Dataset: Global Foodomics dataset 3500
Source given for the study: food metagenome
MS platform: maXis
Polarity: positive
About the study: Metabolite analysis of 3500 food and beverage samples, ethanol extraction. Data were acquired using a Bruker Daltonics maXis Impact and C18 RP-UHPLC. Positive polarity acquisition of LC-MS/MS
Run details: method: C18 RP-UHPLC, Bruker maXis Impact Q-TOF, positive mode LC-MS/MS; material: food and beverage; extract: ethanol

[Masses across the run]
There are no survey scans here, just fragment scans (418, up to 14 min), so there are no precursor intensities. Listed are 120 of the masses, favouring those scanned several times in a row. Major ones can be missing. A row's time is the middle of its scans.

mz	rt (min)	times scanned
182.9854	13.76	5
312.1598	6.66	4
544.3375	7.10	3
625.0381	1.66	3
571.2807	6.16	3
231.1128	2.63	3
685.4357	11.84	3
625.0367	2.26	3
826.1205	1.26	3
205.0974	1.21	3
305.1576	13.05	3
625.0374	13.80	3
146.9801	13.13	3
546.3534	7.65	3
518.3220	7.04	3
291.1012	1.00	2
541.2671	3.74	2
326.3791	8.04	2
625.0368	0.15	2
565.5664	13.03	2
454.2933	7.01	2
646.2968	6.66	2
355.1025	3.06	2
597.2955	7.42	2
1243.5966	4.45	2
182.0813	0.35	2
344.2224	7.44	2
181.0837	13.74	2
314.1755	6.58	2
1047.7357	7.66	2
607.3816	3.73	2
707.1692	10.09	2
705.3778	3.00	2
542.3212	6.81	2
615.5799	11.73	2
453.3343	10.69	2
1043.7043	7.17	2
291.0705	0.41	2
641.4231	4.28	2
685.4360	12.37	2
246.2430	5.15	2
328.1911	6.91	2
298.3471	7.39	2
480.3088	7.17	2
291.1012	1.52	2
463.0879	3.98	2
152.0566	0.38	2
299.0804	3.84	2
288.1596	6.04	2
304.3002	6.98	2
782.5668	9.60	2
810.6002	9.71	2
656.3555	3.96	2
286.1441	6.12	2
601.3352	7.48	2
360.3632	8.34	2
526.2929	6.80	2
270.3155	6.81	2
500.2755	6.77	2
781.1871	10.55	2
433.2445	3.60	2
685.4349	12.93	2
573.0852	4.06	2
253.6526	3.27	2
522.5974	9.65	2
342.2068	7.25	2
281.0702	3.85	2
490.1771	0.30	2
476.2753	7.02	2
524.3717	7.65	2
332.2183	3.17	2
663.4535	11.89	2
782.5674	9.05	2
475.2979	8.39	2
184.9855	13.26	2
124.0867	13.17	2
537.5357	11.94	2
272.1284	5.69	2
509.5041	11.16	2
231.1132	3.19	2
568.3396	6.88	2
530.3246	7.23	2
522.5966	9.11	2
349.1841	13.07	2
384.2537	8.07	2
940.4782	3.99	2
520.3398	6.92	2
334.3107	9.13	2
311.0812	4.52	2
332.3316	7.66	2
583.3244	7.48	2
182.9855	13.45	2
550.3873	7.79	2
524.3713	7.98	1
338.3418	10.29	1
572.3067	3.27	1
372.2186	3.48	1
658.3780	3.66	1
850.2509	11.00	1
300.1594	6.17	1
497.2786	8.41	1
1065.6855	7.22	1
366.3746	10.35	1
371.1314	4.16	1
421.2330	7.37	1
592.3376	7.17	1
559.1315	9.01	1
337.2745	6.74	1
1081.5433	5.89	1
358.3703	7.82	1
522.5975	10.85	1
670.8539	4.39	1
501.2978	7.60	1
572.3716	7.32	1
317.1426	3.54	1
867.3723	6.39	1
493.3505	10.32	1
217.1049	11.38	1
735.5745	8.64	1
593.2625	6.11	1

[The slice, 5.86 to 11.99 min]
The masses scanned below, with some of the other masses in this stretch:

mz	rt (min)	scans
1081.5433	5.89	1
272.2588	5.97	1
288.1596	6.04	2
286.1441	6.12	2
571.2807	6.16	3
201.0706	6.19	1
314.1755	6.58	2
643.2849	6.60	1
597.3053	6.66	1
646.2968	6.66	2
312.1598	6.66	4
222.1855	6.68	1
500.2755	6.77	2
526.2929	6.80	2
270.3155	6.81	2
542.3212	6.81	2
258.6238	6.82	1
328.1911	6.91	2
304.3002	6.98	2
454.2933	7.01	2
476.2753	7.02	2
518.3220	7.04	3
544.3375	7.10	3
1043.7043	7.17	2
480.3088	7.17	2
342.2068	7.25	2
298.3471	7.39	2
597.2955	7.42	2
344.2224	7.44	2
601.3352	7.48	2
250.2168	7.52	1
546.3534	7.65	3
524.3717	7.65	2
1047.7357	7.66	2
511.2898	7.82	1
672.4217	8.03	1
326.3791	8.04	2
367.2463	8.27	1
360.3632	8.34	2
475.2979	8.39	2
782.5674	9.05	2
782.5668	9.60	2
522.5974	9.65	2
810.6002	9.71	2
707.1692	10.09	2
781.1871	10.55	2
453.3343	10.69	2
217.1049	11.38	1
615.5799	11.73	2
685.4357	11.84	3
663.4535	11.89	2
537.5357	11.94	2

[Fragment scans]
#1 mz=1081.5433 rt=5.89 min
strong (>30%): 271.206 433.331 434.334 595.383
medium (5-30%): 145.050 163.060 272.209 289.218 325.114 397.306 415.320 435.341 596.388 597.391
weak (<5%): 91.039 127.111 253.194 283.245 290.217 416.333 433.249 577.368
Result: Assigned product ions: 595.383 C33H55O9+, 433.331 C27H45O4+, 271.206 C19H27O+. Tentatively CC(CCC1(O)OC2CC3C4CCC5CC(OC6OC(CO)C(OC7OC(CO)C(O)C(O)C7OC7OC(CO)C(O)C(O)C7O)C(O)C6O)C(O)CC5(C)C4CCC3(C)C2C1C)COC1OC(CO)C(O)C(O)C1O or a related isomer (C51H86O25, [M+H-H2O]+). Class: Steroids and steroid derivatives.

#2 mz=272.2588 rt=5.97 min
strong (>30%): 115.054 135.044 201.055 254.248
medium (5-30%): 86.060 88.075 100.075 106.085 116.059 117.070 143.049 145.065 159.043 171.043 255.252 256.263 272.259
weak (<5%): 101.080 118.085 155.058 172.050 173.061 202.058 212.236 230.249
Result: Peaks explained: 254.248 C16H32NO+, 100.075 C5H10NO+. Ion formula C16H34NO2+; adduct and structure open.

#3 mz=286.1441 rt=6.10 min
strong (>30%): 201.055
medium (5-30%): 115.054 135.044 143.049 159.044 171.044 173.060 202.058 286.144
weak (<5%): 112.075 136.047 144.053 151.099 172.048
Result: Assigned product ions: 201.055 C12H9O3+, 171.044 C11H7O2+, 143.049 C10H7O+, 135.044 C8H7O2+. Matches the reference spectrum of Piperine. Formula C17H19NO3, ion [M+H]+, structure O=C(C=CC=Cc1ccc2c(c1)OCO2)N1CCCCC1. A positional isomer or stereoisomer could give the same spectrum. Class: Alkaloids and derivatives.

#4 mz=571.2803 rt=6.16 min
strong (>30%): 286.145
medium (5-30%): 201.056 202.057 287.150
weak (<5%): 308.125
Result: Appears at about the same time as scan 3, and together they fit one molecule, C17H19NO3, as [M+H]+ there and [2M+H]+ here. The ion is then C34H39N2O6+.

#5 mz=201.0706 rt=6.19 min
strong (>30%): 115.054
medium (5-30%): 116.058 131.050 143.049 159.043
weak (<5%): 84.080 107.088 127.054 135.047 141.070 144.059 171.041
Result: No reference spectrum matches. Candidate ion formulas, none certain: C16H9+, score 0.16.

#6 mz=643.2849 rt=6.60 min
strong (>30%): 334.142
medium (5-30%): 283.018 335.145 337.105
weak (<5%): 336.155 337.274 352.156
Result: Probably LPI 20:4, C29H49O12P, as [M+Na]+. A better scan would help confirm this.

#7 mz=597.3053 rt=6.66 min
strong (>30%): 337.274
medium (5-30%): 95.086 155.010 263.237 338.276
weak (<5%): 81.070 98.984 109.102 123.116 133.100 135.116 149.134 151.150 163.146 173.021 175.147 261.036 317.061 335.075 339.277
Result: Assigned product ions: 337.274 C21H37O3+, 263.237 C18H31O+, 155.010 C3H8O5P+, 123.116 C9H15+, 98.984 H4O4P+, 95.086 C7H11+. Tentatively the lipid LPI 18:2 (C27H49O12P, [M+H]+).

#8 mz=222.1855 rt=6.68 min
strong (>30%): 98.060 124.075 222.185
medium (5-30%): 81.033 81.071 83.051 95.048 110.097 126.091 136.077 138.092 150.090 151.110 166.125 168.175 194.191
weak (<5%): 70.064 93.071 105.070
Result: Assigned product ions: 124.075 C7H10NO+, 98.060 C5H8NO+. Probably FA 10:2 amide of pyrrolidine, C14H23NO, as [M+H]+.

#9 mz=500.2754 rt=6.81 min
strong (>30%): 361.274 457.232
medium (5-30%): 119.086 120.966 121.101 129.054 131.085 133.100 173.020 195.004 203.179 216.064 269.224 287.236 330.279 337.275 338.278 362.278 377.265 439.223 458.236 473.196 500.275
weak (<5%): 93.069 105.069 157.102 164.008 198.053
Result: Lipid LPE 18:2 (C23H44NO7P, [M+Na]+); chains and positions are not fixed. A better scan would help confirm this.

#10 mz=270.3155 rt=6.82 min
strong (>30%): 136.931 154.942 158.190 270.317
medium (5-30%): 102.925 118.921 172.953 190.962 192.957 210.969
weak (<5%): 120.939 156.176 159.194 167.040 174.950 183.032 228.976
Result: Tentative composition C18H40N+. Possibly formed in the source. Some main peaks are unassigned, so the spectrum may be mixed.

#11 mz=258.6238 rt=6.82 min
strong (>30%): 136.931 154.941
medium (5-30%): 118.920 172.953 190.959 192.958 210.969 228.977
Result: Reads as inorganic or metal-containing ion.

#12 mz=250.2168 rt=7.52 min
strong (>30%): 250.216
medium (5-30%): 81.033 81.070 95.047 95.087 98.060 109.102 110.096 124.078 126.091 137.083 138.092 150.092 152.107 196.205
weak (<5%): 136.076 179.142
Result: Fragments: 138.092 C8H12NO+, 98.060 C5H8NO+, 81.033 C5H5O+. Tentatively the lipid FA 12:2 amide of pyrrolidine (C16H27NO, [M+H]+).

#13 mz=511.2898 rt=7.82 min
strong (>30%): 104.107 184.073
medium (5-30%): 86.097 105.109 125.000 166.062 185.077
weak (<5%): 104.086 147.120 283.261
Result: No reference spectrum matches. No confident formula. Small ions: 104.107 C5H14NO+, 86.097 C5H12N+. Possible markers: 104.107 (choline).

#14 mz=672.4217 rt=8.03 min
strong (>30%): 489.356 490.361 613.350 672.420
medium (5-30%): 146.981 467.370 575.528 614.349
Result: Assigned product ions: 489.356 C30H49O5+, 467.370 C26H52NaO5+. Lipid PC 25:1;O (C33H64NO9P, [M+Na]+); chains and positions are not fixed.

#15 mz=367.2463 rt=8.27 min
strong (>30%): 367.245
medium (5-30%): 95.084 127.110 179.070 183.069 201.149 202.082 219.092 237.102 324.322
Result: Ion formula C19H36NaO5+; adduct and structure open. This ion alone may not settle the call.

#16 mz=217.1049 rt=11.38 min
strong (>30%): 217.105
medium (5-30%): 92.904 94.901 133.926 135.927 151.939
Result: Reads as inorganic or metal-containing ion.

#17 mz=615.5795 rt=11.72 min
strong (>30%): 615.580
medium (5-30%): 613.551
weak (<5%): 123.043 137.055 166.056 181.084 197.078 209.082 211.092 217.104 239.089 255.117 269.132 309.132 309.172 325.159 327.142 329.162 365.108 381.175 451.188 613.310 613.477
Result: Tentative composition C38H76N2NaO2+. This ion alone may not settle the call.

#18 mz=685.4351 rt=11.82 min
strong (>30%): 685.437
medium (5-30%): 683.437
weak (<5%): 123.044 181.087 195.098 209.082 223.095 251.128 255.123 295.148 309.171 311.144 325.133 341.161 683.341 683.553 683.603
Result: Tentative composition C42H63NaO4P+. This ion alone may not settle the call.

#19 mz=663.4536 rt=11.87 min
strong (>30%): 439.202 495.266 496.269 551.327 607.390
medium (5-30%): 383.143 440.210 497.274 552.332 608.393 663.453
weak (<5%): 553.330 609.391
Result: The precursor loses C4H8 (butene) to 607.390. Neutral formula C42H63O4P ([M+H]+); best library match Tris(2,4-di-tert-butylphenyl)phosphate, SMILES CC(C)(C)c1ccc(OP(=O)(Oc2ccc(C(C)(C)C)cc2C(C)(C)C)Oc2ccc(C(C)(C)C)cc2C(C)(C)C)c(C(C)(C)C)c1. Class: Organic phosphoric acids and derivatives.

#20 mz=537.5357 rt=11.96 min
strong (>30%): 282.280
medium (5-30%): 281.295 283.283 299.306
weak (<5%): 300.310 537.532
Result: Assigned product ions: 299.306 C18H39N2O+, 282.280 C18H36NO+, 281.295 C18H37N2+. Tentatively N-[2-(hexadecanoylamino)ethyl]hexadecanamide, CCCCCCCCCCCCCCCC(=O)NCCNC(=O)CCCCCCCCCCCCCCC or a related isomer (C34H68N2O2, [M+H]+). Class: Fatty Acyls.

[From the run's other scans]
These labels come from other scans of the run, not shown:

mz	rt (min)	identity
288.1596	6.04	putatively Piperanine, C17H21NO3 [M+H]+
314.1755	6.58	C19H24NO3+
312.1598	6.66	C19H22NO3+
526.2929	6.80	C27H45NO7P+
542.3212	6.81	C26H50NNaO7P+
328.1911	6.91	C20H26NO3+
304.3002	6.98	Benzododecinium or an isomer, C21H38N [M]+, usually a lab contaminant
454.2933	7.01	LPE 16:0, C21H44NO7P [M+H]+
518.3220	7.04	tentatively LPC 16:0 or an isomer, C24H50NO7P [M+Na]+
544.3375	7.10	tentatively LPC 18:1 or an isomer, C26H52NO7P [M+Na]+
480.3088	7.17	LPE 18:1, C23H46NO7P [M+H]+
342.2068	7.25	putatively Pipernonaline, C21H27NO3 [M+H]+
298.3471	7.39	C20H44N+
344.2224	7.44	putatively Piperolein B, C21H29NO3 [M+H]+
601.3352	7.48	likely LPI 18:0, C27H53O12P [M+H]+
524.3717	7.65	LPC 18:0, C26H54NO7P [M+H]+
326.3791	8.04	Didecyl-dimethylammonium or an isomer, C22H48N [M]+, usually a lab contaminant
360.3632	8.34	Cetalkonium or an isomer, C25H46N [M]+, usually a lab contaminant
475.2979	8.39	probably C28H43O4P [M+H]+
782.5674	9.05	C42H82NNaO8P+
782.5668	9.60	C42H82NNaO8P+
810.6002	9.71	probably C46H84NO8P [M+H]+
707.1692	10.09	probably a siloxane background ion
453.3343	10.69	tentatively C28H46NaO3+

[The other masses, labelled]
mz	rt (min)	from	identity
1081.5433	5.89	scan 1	tentatively CC(CCC1(O)OC2CC3C4CCC5CC(OC6OC(CO)C(OC7OC(CO)C(O)C(O)C7OC7OC(CO)C(O)C(O)C7O)C(O)C6O)C(O)CC5(C)C4CCC3(C)C2C1C)COC1OC(CO)C(O)C(O)C1O or an isomer, C51H86O25 [M+H-H2O]+
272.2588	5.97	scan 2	probably C16H34NO2+
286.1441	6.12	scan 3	putatively Piperine, C17H19NO3 [M+H]+
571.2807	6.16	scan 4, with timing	probably [2M+H]+ of the molecule that gives 286.1441 (putatively Piperine)
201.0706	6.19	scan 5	no label
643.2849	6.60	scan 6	likely LPI 20:4, C29H49O12P [M+Na]+
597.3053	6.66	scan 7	tentatively LPI 18:2, C27H49O12P [M+H]+
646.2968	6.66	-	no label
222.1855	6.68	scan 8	likely FA 10:2 amide of pyrrolidine, C14H23NO [M+H]+
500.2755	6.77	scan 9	likely LPE 18:2, C23H44NO7P [M+Na]+
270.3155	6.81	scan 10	tentatively C18H40N+ (the spectrum may be mixed)
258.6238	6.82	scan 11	probably an inorganic or metal-containing ion
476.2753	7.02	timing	probably [M+Na]+ of the molecule that gives 454.2933 (LPE 16:0)
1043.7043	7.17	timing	probably [2M+H]+ of the molecule that gives 544.3375 (tentatively LPC 18:1 or an isomer)
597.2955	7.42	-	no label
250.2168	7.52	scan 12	tentatively FA 12:2 amide of pyrrolidine, C16H27NO [M+H]+
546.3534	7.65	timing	probably [M+Na]+ of the molecule that gives 524.3717 (LPC 18:0)
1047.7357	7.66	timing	probably [2M+H]+ of the molecule that gives 524.3717 (LPC 18:0)
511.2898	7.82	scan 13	no label
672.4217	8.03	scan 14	likely PC 25:1;O, C33H64NO9P [M+Na]+
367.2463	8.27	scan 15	probably C19H36NaO5+
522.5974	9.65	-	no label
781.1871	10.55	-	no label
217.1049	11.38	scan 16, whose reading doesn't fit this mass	no label
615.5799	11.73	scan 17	tentatively C38H76N2NaO2+
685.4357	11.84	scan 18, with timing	probably [M+Na]+ of the molecule that gives 663.4535 (putatively Tris(2,4-di-tert-butylphenyl)phosphate), usually a lab contaminant
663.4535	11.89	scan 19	putatively Tris(2,4-di-tert-butylphenyl)phosphate, C42H63O4P [M+H]+, usually a lab contaminant
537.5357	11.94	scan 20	tentatively N-[2-(hexadecanoylamino)ethyl]hexadecanamide or an isomer, C34H68N2O2 [M+H]+, usually a lab contaminant

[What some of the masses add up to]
- At 6.12 min, 2 masses probably come from one molecule, putatively Piperine (C17H19NO3): 286.1441 [M+H]+ and 571.2807 [2M+H]+.
- At 7.01 min, 2 masses probably come from one molecule, LPE 16:0 (C21H44NO7P): 454.2933 [M+H]+ and 476.2753 [M+Na]+.
- At 7.10 min, 2 masses probably come from one molecule, tentatively LPC 18:1 or an isomer (C26H52NO7P): 544.3375 [M+Na]+ and 1043.7043 [2M+H]+.
- At 7.65 min, 3 masses probably come from one molecule, LPC 18:0 (C26H54NO7P): 524.3717 [M+H]+, 546.3534 [M+Na]+ and 1047.7357 [2M+H]+.
- At 11.89 min, 2 masses probably come from one molecule, putatively Tris(2,4-di-tert-butylphenyl)phosphate (C42H63O4P), usually a lab contaminant: 663.4535 [M+H]+ and 685.4357 [M+Na]+.